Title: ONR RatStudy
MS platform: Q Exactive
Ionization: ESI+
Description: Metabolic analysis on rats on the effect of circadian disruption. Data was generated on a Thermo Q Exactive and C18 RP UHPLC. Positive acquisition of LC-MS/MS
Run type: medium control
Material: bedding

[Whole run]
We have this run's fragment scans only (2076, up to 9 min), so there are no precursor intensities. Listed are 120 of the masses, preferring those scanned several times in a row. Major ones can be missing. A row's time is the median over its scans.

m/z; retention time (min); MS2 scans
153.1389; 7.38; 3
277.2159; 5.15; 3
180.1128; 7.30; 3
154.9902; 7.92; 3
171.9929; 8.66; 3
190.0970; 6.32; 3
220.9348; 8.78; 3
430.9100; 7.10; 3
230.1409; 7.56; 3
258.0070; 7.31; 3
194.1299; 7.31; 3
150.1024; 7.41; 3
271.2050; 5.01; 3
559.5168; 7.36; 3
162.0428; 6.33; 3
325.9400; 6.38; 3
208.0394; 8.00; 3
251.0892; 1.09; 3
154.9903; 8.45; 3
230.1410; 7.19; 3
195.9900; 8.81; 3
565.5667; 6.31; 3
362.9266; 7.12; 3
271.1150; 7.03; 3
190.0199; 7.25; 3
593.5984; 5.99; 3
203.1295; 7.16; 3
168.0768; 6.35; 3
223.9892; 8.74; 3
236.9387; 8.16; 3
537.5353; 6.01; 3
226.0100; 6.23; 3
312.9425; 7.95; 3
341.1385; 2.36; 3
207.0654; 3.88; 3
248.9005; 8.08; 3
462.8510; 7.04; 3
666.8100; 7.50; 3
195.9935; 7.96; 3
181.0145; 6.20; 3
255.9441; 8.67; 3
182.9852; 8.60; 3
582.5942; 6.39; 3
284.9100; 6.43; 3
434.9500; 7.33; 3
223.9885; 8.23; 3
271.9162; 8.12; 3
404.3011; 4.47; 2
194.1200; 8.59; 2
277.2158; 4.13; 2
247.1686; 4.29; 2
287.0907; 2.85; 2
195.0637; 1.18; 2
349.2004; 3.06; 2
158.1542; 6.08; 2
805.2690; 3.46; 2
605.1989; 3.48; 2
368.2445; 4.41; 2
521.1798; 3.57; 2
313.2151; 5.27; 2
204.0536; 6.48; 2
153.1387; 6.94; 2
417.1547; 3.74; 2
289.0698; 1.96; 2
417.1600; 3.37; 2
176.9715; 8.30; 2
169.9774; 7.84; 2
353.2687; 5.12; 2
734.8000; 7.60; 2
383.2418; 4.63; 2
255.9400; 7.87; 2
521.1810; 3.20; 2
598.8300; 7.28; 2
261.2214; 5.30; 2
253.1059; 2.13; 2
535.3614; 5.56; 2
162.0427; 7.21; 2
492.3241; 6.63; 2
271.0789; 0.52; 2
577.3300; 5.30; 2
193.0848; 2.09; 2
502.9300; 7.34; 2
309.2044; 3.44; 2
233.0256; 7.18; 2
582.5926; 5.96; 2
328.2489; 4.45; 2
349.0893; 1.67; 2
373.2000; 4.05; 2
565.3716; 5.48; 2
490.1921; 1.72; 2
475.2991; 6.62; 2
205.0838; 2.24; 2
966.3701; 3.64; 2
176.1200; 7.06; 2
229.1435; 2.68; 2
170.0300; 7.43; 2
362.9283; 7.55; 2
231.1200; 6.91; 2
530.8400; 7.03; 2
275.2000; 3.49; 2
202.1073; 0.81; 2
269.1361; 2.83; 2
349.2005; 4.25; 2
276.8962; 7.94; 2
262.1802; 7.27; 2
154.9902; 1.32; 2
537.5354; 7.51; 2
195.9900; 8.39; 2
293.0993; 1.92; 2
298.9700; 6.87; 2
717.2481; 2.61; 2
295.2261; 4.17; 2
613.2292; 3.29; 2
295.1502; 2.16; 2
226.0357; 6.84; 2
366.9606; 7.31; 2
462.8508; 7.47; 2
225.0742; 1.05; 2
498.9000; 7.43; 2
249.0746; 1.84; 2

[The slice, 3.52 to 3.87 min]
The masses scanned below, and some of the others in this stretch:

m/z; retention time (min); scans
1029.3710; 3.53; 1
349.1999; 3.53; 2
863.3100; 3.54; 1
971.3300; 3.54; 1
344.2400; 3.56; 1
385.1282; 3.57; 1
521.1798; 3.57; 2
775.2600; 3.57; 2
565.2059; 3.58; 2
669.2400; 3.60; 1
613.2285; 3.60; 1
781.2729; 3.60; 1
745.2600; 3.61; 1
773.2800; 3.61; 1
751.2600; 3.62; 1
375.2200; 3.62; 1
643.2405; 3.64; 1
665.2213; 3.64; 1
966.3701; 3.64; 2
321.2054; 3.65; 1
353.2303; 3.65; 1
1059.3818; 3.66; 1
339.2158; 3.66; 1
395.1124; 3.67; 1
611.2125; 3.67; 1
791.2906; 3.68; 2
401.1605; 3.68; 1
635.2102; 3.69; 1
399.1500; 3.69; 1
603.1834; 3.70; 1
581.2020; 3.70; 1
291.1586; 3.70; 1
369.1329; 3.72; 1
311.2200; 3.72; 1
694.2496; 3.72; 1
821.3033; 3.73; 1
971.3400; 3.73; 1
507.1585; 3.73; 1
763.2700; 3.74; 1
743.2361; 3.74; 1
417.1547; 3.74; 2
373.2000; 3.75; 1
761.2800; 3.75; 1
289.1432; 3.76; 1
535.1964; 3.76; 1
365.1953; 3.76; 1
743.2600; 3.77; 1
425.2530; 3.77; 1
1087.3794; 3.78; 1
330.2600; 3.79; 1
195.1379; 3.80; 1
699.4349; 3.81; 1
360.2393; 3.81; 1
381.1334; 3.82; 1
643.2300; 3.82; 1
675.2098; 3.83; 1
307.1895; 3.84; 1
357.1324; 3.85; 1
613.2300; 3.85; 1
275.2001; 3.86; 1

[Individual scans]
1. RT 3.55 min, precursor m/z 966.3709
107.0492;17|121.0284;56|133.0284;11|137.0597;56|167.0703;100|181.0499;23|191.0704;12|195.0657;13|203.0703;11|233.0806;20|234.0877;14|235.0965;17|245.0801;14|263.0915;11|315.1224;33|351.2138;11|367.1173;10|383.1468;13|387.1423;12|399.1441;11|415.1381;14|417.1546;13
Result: Ion formula probably C49H60NO19+. A better scan would help confirm this.
Peak assignments: m/z 107.0492 C7H7O+; m/z 121.0284 C7H5O2+; m/z 133.0284 C8H5O2+; m/z 137.0597 C8H9O2+; m/z 167.0703 C9H11O3+; m/z 181.0499 C9H9O4+; m/z 191.0704 C11H11O3+; m/z 195.0657 C10H11O4+; m/z 203.0703 C12H11O3+; m/z 233.0806 C13H13O4+; m/z 234.0877 C13H14O4+•; m/z 235.0965 C13H15O4+; m/z 245.0801 C14H13O4+; m/z 263.0915 C14H15O5+; m/z 315.1224 C18H19O5+; m/z 367.1173 C21H19O6+; m/z 383.1468 C22H23O6+; m/z 387.1423 C21H23O7+; m/z 399.1441 C22H23O7+; m/z 415.1381 C22H23O8+; m/z 417.1546 C22H25O8+

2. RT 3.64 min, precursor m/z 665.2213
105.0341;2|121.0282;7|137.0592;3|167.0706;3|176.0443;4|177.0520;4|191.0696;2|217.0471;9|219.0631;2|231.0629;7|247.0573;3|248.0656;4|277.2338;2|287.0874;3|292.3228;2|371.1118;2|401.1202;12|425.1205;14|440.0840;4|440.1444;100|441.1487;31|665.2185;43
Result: Ion C33H38NaO13+, likely [M+Na]+ of C33H38O13; structure open.
Peak assignments: m/z 121.0282 C7H5O2+; m/z 177.0520 C8H10NaO3+; m/z 217.0471 C10H10NaO4+; m/z 231.0629 C11H12NaO4+; m/z 401.1202 C19H22NaO8+; m/z 665.2185 C33H38NaO13+ precursor
Chance of each structure for C33H38O13 [M+Na]+: HDPP-syringaresinol, COc1cc(C(=O)C(CO)Oc2c(OC)cc(C3OCC4C(c5cc(OC)c(O)c(OC)c5)OCC34)cc2OC)cc(OC)c1O (in silico), p=23%; something else, p=77%

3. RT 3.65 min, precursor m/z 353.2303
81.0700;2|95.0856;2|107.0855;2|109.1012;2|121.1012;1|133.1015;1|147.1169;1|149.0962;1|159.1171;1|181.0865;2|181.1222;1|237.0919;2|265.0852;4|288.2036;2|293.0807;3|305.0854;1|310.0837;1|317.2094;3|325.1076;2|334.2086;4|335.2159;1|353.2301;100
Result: Ion formula probably C20H33O5+. Another ion of the same compound would help confirm this.
Peak assignments: m/z 81.0700 C6H9+; m/z 95.0856 C7H11+; m/z 107.0855 C8H11+; m/z 109.1012 C8H13+; m/z 121.1012 C9H13+; m/z 133.1015 C10H13+; m/z 147.1169 C11H15+; m/z 149.0962 C10H13O+; m/z 159.1171 C12H15+; m/z 181.0865 C10H13O3+; m/z 181.1222 C11H17O2+; m/z 317.2094 C20H29O3+; m/z 353.2301 C20H33O5+ precursor

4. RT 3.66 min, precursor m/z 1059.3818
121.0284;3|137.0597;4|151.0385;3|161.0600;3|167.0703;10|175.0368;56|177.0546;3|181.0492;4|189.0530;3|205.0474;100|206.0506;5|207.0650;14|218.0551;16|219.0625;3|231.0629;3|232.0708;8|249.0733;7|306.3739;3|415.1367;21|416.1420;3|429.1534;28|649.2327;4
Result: Ion formula probably C53H64NaO21+.
Peak assignments: m/z 167.0703 C9H11O3+; m/z 175.0368 C8H8NaO3+; m/z 205.0474 C9H10NaO4+; m/z 207.0650 C11H11O4+; m/z 218.0551 C10H11NaO4+•; m/z 249.0733 C11H14NaO5+

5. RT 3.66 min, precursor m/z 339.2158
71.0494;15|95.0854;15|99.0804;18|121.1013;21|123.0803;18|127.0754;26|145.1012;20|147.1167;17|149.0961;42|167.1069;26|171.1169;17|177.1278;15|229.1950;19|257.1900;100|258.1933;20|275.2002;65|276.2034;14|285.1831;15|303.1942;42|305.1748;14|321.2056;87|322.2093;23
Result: The ion is C19H31O5+.
Peak assignments: m/z 71.0494 C4H7O+; m/z 95.0854 C7H11+; m/z 99.0804 C6H11O+; m/z 121.1013 C9H13+; m/z 123.0803 C8H11O+; m/z 127.0754 C7H11O2+; m/z 145.1012 C11H13+; m/z 147.1167 C11H15+; m/z 149.0961 C10H13O+; m/z 167.1069 C10H15O2+; m/z 171.1169 C13H15+; m/z 177.1278 C12H17O+; m/z 229.1950 C17H25+; m/z 257.1900 C18H25O+; m/z 275.2002 C18H27O2+; m/z 285.1831 C19H25O2+; m/z 303.1942 C19H27O3+; m/z 305.1748 C18H25O4+; m/z 321.2056 C19H29O4+

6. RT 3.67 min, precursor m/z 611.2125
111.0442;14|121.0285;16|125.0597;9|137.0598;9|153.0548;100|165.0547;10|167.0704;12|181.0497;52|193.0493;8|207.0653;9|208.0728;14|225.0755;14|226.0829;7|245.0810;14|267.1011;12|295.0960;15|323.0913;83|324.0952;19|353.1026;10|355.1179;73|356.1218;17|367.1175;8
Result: Ion C32H35O12+, likely [M+H]+ of C32H34O12; structure open.
Peak assignments: m/z 111.0442 C6H7O2+; m/z 121.0285 C7H5O2+; m/z 125.0597 C7H9O2+; m/z 137.0598 C8H9O2+; m/z 153.0548 C8H9O3+; m/z 165.0547 C9H9O3+; m/z 167.0704 C9H11O3+; m/z 181.0497 C9H9O4+; m/z 193.0493 C10H9O4+; m/z 207.0653 C11H11O4+; m/z 208.0728 C11H12O4+•; m/z 225.0755 C11H13O5+; m/z 245.0810 C14H13O4+; m/z 267.1011 C17H15O3+; m/z 295.0960 C18H15O4+; m/z 323.0913 C19H15O5+; m/z 353.1026 C20H17O6+; m/z 355.1179 C20H19O6+; m/z 367.1175 C21H19O6+
Chance of each structure for C32H34O12 [M+H]+: COc1cc(C(=O)C(CO)Oc2c(OC)cc(C3Oc4c(OC)cc(C=CC=O)cc4C3CO)cc2OC)cc(OC)c1O (in silico), p=12%; something else, p=88%

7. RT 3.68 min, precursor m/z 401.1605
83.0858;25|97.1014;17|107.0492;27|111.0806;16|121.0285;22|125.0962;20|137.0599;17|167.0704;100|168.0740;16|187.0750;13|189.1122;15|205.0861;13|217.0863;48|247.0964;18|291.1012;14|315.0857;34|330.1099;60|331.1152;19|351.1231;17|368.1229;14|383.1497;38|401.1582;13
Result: Likely syringaresinol, COc1cc(C2OCC3C(c4cc(OC)c(O)c(OC)c4)OCC23)cc(OC)c1O (C22H26O8, [M+H-H2O]+).
Peak assignments: m/z 83.0858 C6H11+; m/z 97.1014 C7H13+; m/z 107.0492 C7H7O+; m/z 111.0806 C7H11O+; m/z 121.0285 C7H5O2+; m/z 125.0962 C8H13O+; m/z 137.0599 C8H9O2+; m/z 167.0704 C9H11O3+; m/z 187.0750 C12H11O2+; m/z 189.1122 C9H17O4+; m/z 205.0861 C12H13O3+; m/z 217.0863 C13H13O3+; m/z 247.0964 C14H15O4+; m/z 291.1012 C19H15O3+; m/z 315.0857 C17H15O6+; m/z 330.1099 C18H18O6+•; m/z 351.1231 C21H19O5+; m/z 383.1497 C22H23O6+; m/z 401.1582 C22H25O7+ precursor
Chance of each structure for C22H26O8 [M+H-H2O]+: syringaresinol, COc1cc(C2OCC3C(c4cc(OC)c(O)c(OC)c4)OCC23)cc(OC)c1O, p=86%; something else, p=14%

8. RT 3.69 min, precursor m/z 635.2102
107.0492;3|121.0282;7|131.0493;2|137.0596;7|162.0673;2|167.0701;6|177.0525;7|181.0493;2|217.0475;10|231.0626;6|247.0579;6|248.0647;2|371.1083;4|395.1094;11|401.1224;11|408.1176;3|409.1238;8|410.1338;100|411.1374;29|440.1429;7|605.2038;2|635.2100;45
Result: Ion C32H36NaO12+, likely [M+Na]+ of C32H36O12; structure open.
Peak assignments: m/z 121.0282 C7H5O2+; m/z 137.0596 C8H9O2+; m/z 167.0701 C9H11O3+; m/z 177.0525 C8H10NaO3+; m/z 217.0475 C10H10NaO4+; m/z 231.0626 C11H12NaO4+; m/z 247.0579 C11H12NaO5+; m/z 395.1094 C20H20NaO7+; m/z 409.1238 C21H22NaO7+; m/z 635.2100 C32H36NaO12+ precursor
Chance of each structure for C32H36O12 [M+Na]+: COc1cc(C2OCC3C(c4cc(OC)c(OC(CO)C(=O)c5cc(OC)c(O)c(OC)c5)c(OC)c4)OCC23)ccc1O (in silico), p=15%; COc1cc(C2OCC3C(c4cc(OC)c(OC(CO)C(=O)c5ccc(OC)c(O)c5OC)c(OC)c4)OCC23)ccc1O (in silico), p=3%; something else, p=82%

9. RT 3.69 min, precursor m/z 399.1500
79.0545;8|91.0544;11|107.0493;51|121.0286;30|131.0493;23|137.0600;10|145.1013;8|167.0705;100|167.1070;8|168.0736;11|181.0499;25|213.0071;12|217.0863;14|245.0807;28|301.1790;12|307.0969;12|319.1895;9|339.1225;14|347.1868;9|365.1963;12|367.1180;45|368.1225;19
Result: Small ions: 145.1013 C11H13+, 91.0544 C7H7+, 79.0545 C6H7+.

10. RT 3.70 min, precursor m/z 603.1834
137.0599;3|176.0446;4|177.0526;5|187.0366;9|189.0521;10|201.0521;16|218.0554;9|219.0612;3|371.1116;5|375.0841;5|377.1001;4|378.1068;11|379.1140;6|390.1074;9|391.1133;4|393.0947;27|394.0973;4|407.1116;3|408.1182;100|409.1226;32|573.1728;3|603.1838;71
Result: Ion C31H32NaO11+, likely [M+Na]+ of C31H32O11; structure open.
Peak assignments: m/z 177.0526 C8H10NaO3+; m/z 187.0366 C9H8NaO3+; m/z 189.0521 C9H10NaO3+; m/z 201.0521 C10H10NaO3+; m/z 378.1068 C20H19NaO6+•; m/z 379.1140 C20H20NaO6+; m/z 603.1838 C31H32NaO11+ precursor
Chance of each structure for C31H32O11 [M+Na]+: COc1cc(C(=O)C(CO)Oc2c(OC)cc(C3Oc4c(OC)cc(C=CC=O)cc4C3CO)cc2OC)ccc1O (in silico), p=16%; something else, p=84%

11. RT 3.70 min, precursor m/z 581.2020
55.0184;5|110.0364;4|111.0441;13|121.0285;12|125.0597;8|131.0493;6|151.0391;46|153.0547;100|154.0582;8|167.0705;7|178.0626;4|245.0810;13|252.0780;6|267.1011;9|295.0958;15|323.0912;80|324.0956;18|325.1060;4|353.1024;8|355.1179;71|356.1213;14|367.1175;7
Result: Comes out with scan 10, and together they fit one molecule, C31H32O11, as [M+Na]+ there and [M+H]+ here. That would make the ion C31H33O11+.
Peak assignments: m/z 55.0184 C3H3O+; m/z 111.0441 C6H7O2+; m/z 121.0285 C7H5O2+; m/z 125.0597 C7H9O2+; m/z 131.0493 C9H7O+; m/z 151.0391 C8H7O3+; m/z 153.0547 C8H9O3+; m/z 167.0705 C9H11O3+; m/z 245.0810 C14H13O4+; m/z 267.1011 C17H15O3+; m/z 295.0958 C18H15O4+; m/z 323.0912 C19H15O5+; m/z 325.1060 C19H17O5+; m/z 353.1024 C20H17O6+; m/z 355.1179 C20H19O6+; m/z 367.1175 C21H19O6+

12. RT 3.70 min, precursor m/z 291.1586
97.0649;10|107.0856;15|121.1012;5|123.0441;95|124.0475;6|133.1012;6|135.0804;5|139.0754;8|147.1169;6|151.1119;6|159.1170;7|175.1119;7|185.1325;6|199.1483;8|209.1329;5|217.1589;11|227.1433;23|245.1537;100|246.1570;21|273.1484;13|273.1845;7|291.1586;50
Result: The ion is C17H23O4+.
Peak assignments: m/z 97.0649 C6H9O+; m/z 107.0856 C8H11+; m/z 121.1012 C9H13+; m/z 123.0441 C7H7O2+; m/z 133.1012 C10H13+; m/z 135.0804 C9H11O+; m/z 139.0754 C8H11O2+; m/z 147.1169 C11H15+; m/z 151.1119 C10H15O+; m/z 159.1170 C12H15+; m/z 175.1119 C12H15O+; m/z 185.1325 C14H17+; m/z 199.1483 C15H19+; m/z 209.1329 C16H17+; m/z 217.1589 C15H21O+; m/z 227.1433 C16H19O+; m/z 245.1537 C16H21O2+; m/z 273.1484 C17H21O3+; m/z 291.1586 C17H23O4+ precursor

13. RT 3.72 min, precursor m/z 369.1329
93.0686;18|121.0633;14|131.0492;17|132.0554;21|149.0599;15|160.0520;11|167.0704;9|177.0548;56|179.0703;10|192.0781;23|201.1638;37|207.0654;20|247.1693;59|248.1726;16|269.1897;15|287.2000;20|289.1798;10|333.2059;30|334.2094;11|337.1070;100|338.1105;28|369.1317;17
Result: Ion C21H21O6+, likely [M+H]+ of C21H20O6; structure open.

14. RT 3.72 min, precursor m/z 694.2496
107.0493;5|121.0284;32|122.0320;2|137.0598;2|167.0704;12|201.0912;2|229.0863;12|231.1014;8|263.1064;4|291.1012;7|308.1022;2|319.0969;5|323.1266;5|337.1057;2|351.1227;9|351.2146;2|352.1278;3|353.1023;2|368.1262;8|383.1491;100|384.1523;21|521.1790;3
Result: Ion C36H40NO13+, likely [M+NH4]+ of C36H36O13; structure open.
Peak assignments: m/z 107.0493 C7H7O+; m/z 121.0284 C7H5O2+; m/z 167.0704 C9H11O3+; m/z 229.0863 C14H13O3+; m/z 231.1014 C14H15O3+; m/z 291.1012 C19H15O3+; m/z 319.0969 C20H15O4+; m/z 323.1266 C20H19O4+; m/z 351.1227 C21H19O5+; m/z 383.1491 C22H23O6+

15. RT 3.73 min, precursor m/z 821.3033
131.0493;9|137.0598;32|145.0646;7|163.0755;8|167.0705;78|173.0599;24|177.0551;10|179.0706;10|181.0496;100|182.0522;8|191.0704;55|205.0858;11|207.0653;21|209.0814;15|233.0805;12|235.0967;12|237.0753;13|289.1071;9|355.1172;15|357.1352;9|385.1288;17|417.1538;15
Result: Ion formula probably C43H49O16+.
Peak assignments: m/z 131.0493 C9H7O+; m/z 137.0598 C8H9O2+; m/z 145.0646 C10H9O+; m/z 163.0755 C10H11O2+; m/z 167.0705 C9H11O3+; m/z 173.0599 C11H9O2+; m/z 177.0551 C10H9O3+; m/z 179.0706 C10H11O3+; m/z 181.0496 C9H9O4+; m/z 191.0704 C11H11O3+; m/z 205.0858 C12H13O3+; m/z 207.0653 C11H11O4+; m/z 209.0814 C11H13O4+; m/z 233.0805 C13H13O4+; m/z 235.0967 C13H15O4+; m/z 237.0753 C12H13O5+; m/z 289.1071 C16H17O5+; m/z 355.1172 C20H19O6+; m/z 357.1352 C20H21O6+; m/z 385.1288 C21H21O7+; m/z 417.1538 C22H25O8+

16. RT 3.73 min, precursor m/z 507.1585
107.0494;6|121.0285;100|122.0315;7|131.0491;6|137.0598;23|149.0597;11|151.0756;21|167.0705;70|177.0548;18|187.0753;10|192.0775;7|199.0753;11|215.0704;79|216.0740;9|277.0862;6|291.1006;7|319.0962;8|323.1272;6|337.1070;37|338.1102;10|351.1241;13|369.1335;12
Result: Probably not a sample metabolite as such: calcium adduct ion, CaC17H31N4O11+.

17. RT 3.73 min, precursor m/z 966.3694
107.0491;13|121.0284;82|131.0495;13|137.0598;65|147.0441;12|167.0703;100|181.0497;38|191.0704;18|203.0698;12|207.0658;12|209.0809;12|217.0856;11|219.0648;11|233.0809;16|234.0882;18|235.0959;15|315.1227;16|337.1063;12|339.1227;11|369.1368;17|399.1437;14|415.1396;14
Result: Ion formula probably C49H60NO19+. A better scan would help confirm this.
Peak assignments: m/z 107.0491 C7H7O+; m/z 121.0284 C7H5O2+; m/z 131.0495 C9H7O+; m/z 137.0598 C8H9O2+; m/z 147.0441 C9H7O2+; m/z 167.0703 C9H11O3+; m/z 181.0497 C9H9O4+; m/z 191.0704 C11H11O3+; m/z 203.0698 C12H11O3+; m/z 207.0658 C11H11O4+; m/z 209.0809 C11H13O4+; m/z 217.0856 C13H13O3+; m/z 219.0648 C12H11O4+; m/z 233.0809 C13H13O4+; m/z 234.0882 C13H14O4+•; m/z 235.0959 C13H15O4+; m/z 315.1227 C18H19O5+; m/z 337.1063 C20H17O5+; m/z 339.1227 C20H19O5+; m/z 399.1437 C22H23O7+; m/z 415.1396 C22H23O8+

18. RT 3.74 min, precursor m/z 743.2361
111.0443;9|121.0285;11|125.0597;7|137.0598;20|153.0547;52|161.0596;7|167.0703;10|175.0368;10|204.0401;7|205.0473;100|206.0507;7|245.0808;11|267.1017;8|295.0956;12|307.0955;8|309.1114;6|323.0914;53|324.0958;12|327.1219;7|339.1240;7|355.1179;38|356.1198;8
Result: Candidate ion formulas, none certain: C31H44NaO19+, score 0.16; C26H48O22P+, score 0.11.

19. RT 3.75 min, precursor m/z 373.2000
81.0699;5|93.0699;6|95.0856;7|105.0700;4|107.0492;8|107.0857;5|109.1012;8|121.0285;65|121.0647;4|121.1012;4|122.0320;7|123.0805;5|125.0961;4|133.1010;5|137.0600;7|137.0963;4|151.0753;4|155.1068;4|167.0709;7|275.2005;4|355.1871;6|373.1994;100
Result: Ion formula probably C20H30NaO5+. A better scan would help confirm this.
Peak assignments: m/z 81.0699 C6H9+; m/z 93.0699 C7H9+; m/z 95.0856 C7H11+; m/z 105.0700 C8H9+; m/z 107.0492 C7H7O+; m/z 107.0857 C8H11+; m/z 109.1012 C8H13+; m/z 121.0285 C7H5O2+; m/z 121.0647 C8H9O+; m/z 121.1012 C9H13+; m/z 123.0805 C8H11O+; m/z 125.0961 C8H13O+; m/z 133.1010 C10H13+; m/z 137.0600 C8H9O2+; m/z 137.0963 C9H13O+; m/z 151.0753 C9H11O2+; m/z 155.1068 C9H15O2+; m/z 167.0709 C9H11O3+; m/z 275.2005 C18H27O2+; m/z 355.1871 C20H28NaO4+; m/z 373.1994 C20H30NaO5+ precursor

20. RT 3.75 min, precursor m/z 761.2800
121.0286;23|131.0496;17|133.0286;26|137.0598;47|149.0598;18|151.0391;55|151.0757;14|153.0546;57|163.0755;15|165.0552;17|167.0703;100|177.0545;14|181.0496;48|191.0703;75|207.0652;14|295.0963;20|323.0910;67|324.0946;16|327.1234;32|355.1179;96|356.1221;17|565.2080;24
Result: Ion C41H45O14+, likely [M+H]+ of C41H44O14; structure open.
Peak assignments: m/z 121.0286 C7H5O2+; m/z 131.0496 C9H7O+; m/z 133.0286 C8H5O2+; m/z 137.0598 C8H9O2+; m/z 149.0598 C9H9O2+; m/z 151.0391 C8H7O3+; m/z 151.0757 C9H11O2+; m/z 153.0546 C8H9O3+; m/z 163.0755 C10H11O2+; m/z 165.0552 C9H9O3+; m/z 167.0703 C9H11O3+; m/z 177.0545 C10H9O3+; m/z 181.0496 C9H9O4+; m/z 191.0703 C11H11O3+; m/z 207.0652 C11H11O4+; m/z 295.0963 C18H15O4+; m/z 323.0910 C19H15O5+; m/z 327.1234 C19H19O5+; m/z 355.1179 C20H19O6+; m/z 565.2080 C31H33O10+

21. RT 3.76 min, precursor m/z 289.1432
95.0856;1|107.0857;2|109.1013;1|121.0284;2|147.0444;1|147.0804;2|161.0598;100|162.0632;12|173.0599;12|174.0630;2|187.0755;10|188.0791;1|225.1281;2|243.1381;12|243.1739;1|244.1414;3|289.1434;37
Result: Tentatively CC1(C(=O)O)CCCC2(C)c3ccc(O)cc3C(=O)CC12 (C17H20O4, [M+H]+).
Peak assignments: m/z 161.0598 C10H9O2+; m/z 173.0599 C11H9O2+; m/z 187.0755 C12H11O2+; m/z 243.1381 C16H19O2+; m/z 289.1434 C17H21O4+ precursor
Chance of each structure for C17H20O4 [M+H]+: CC1(C(=O)O)CCCC2(C)c3ccc(O)cc3C(=O)CC12, p=66%; CC1(C(=O)O)CCCC2(C)c3cc(O)ccc3C(=O)CC12 (in silico), p=3%; something else, p=31%

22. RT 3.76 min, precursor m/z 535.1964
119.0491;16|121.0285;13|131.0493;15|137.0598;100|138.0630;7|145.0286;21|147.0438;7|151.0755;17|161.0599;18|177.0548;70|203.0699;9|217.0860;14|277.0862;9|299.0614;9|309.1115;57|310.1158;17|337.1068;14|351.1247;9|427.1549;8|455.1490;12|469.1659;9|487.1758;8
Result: Ion C30H31O9+, likely [M+H]+ of C30H30O9; structure open.
Peak assignments: m/z 119.0491 C8H7O+; m/z 121.0285 C7H5O2+; m/z 131.0493 C9H7O+; m/z 137.0598 C8H9O2+; m/z 145.0286 C9H5O2+; m/z 147.0438 C9H7O2+; m/z 151.0755 C9H11O2+; m/z 161.0599 C10H9O2+; m/z 177.0548 C10H9O3+; m/z 203.0699 C12H11O3+; m/z 217.0860 C13H13O3+; m/z 277.0862 C18H13O3+; m/z 309.1115 C19H17O4+; m/z 337.1068 C20H17O5+; m/z 351.1247 C21H19O5+; m/z 427.1549 C27H23O5+; m/z 455.1490 C28H23O6+; m/z 469.1659 C29H25O6+; m/z 487.1758 C29H27O7+
Chance of each structure for C30H30O9 [M+H]+: COC(=O)C=Cc1ccc(OC(CO)C(Oc2ccc(C=CC(=O)OC)cc2)c2ccc(O)c(OC)c2)cc1, p=17%; something else, p=83%

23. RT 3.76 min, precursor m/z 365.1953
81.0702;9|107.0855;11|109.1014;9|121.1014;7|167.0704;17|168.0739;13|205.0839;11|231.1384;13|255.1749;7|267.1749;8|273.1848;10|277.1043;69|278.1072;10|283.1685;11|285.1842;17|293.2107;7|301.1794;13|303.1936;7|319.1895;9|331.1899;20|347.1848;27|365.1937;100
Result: Ion C20H29O6+, likely [M+H]+ of C20H28O6; structure open. A better scan would help confirm this.
Peak assignments: m/z 81.0702 C6H9+; m/z 107.0855 C8H11+; m/z 109.1014 C8H13+; m/z 121.1014 C9H13+; m/z 167.0704 C9H11O3+; m/z 231.1384 C15H19O2+; m/z 255.1749 C18H23O+; m/z 267.1749 C19H23O+; m/z 273.1848 C18H25O2+; m/z 283.1685 C19H23O2+; m/z 285.1842 C19H25O2+; m/z 293.2107 C18H29O3+; m/z 301.1794 C19H25O3+; m/z 303.1936 C19H27O3+; m/z 319.1895 C19H27O4+; m/z 347.1848 C20H27O5+; m/z 365.1937 C20H29O6+ precursor

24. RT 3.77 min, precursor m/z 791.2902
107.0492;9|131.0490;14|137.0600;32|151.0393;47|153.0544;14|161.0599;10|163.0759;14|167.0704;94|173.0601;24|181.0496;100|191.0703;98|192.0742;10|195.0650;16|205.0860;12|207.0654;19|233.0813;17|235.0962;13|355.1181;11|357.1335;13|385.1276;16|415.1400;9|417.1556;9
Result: Ion formula probably C42H47O15+.
Peak assignments: m/z 107.0492 C7H7O+; m/z 131.0490 C9H7O+; m/z 137.0600 C8H9O2+; m/z 151.0393 C8H7O3+; m/z 153.0544 C8H9O3+; m/z 161.0599 C10H9O2+; m/z 163.0759 C10H11O2+; m/z 167.0704 C9H11O3+; m/z 173.0601 C11H9O2+; m/z 181.0496 C9H9O4+; m/z 191.0703 C11H11O3+; m/z 195.0650 C10H11O4+; m/z 205.0860 C12H13O3+; m/z 207.0654 C11H11O4+; m/z 233.0813 C13H13O4+; m/z 235.0962 C13H15O4+; m/z 355.1181 C20H19O6+; m/z 357.1335 C20H21O6+; m/z 385.1276 C21H21O7+; m/z 415.1400 C22H23O8+; m/z 417.1556 C22H25O8+

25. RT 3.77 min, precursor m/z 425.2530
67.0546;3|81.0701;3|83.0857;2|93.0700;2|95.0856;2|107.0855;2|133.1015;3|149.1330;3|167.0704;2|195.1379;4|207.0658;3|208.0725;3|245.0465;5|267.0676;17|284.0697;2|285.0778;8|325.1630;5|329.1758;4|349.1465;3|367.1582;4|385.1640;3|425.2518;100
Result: Small ions: 149.1330 C11H17+, 133.1015 C10H13+, 107.0855 C8H11+, 95.0856 C7H11+, 93.0700 C7H9+, 83.0857 C6H11+, 81.0701 C6H9+, 67.0546 C5H7+.

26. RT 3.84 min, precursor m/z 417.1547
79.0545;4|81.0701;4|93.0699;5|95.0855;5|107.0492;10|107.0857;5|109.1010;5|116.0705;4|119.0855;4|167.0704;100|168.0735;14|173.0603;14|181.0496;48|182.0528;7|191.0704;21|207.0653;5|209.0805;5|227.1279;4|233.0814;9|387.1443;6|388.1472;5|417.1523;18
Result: The ion is C22H25O8+.
Peak assignments: m/z 79.0545 C6H7+; m/z 81.0701 C6H9+; m/z 93.0699 C7H9+; m/z 95.0855 C7H11+; m/z 107.0492 C7H7O+; m/z 107.0857 C8H11+; m/z 109.1010 C8H13+; m/z 119.0855 C9H11+; m/z 167.0704 C9H11O3+; m/z 173.0603 C11H9O2+; m/z 181.0496 C9H9O4+; m/z 191.0704 C11H11O3+; m/z 207.0653 C11H11O4+; m/z 209.0805 C11H13O4+; m/z 227.1279 C12H19O4+; m/z 233.0814 C13H13O4+; m/z 387.1443 C21H23O7+; m/z 417.1523 C22H25O8+ precursor

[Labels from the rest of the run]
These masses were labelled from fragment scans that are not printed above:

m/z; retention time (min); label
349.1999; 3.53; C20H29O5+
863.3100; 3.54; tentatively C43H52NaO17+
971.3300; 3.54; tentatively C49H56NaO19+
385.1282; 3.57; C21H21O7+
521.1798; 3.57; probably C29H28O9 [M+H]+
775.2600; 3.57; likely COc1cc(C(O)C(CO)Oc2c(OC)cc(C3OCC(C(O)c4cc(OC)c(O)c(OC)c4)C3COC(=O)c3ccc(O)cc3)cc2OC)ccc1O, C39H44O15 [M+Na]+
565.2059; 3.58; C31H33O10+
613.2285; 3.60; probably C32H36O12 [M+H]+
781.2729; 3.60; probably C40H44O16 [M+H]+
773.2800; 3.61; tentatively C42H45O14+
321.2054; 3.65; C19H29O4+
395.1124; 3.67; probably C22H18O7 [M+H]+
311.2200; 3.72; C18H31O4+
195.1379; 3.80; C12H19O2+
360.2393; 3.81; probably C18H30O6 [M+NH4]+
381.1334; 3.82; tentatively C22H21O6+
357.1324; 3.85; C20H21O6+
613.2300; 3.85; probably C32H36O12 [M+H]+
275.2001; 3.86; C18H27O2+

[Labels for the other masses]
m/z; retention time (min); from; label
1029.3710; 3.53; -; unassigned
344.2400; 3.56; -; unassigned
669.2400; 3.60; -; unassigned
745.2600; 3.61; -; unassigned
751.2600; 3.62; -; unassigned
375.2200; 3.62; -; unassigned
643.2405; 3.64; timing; probably [M+H]+ of the molecule that gives 665.2213 (C33H38O13)
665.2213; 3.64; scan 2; probably C33H38O13 [M+Na]+
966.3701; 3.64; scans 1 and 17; tentatively C49H60NO19+
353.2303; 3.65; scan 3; tentatively C20H33O5+
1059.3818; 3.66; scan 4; tentatively C53H64NaO21+
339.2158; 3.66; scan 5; C19H31O5+
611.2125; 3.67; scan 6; probably C32H34O12 [M+H]+
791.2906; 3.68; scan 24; tentatively C42H47O15+
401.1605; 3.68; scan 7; likely syringaresinol, C22H26O8 [M+H-H2O]+
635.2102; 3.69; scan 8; probably C32H36O12 [M+Na]+
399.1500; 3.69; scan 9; unassigned
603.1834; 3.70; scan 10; probably C31H32O11 [M+Na]+
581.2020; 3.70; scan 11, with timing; probably [M+H]+ of the molecule that gives 603.1834 (C31H32O11)
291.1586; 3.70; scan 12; C17H23O4+
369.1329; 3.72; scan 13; probably C21H20O6 [M+H]+
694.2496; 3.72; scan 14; probably C36H36O13 [M+NH4]+
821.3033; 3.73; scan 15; tentatively C43H49O16+
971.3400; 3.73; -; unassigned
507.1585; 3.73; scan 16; probably a calcium adduct ion
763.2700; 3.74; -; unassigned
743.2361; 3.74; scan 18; unassigned
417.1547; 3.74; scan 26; C22H25O8+
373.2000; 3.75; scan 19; tentatively C20H30NaO5+
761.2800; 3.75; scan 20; probably C41H44O14 [M+H]+
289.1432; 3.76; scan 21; tentatively CC1(C(=O)O)CCCC2(C)c3ccc(O)cc3C(=O)CC12, C17H20O4 [M+H]+
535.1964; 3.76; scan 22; probably C30H30O9 [M+H]+
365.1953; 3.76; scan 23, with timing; probably C20H28O6 [M+H]+, though it may just be [M+Na]+ of the molecule that gives 360.2393 (C18H30O6)
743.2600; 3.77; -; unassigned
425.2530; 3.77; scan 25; unassigned
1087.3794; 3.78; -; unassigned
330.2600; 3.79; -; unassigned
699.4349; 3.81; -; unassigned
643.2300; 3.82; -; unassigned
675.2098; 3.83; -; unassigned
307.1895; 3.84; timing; probably [M+H-2H2O]+ of the molecule that gives 360.2393 (C18H30O6)

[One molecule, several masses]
- At 3.64 min, 2 masses probably come from one molecule, C33H38O13: 665.2213 [M+Na]+ and 643.2405 [M+H]+.
- At 3.70 min, 2 masses probably come from one molecule, C31H32O11: 603.1834 [M+Na]+ and 581.2020 [M+H]+.
- At 3.81 min, 2 masses probably come from one molecule, C18H30O6: 360.2393 [M+NH4]+ and 307.1895 [M+H-2H2O]+.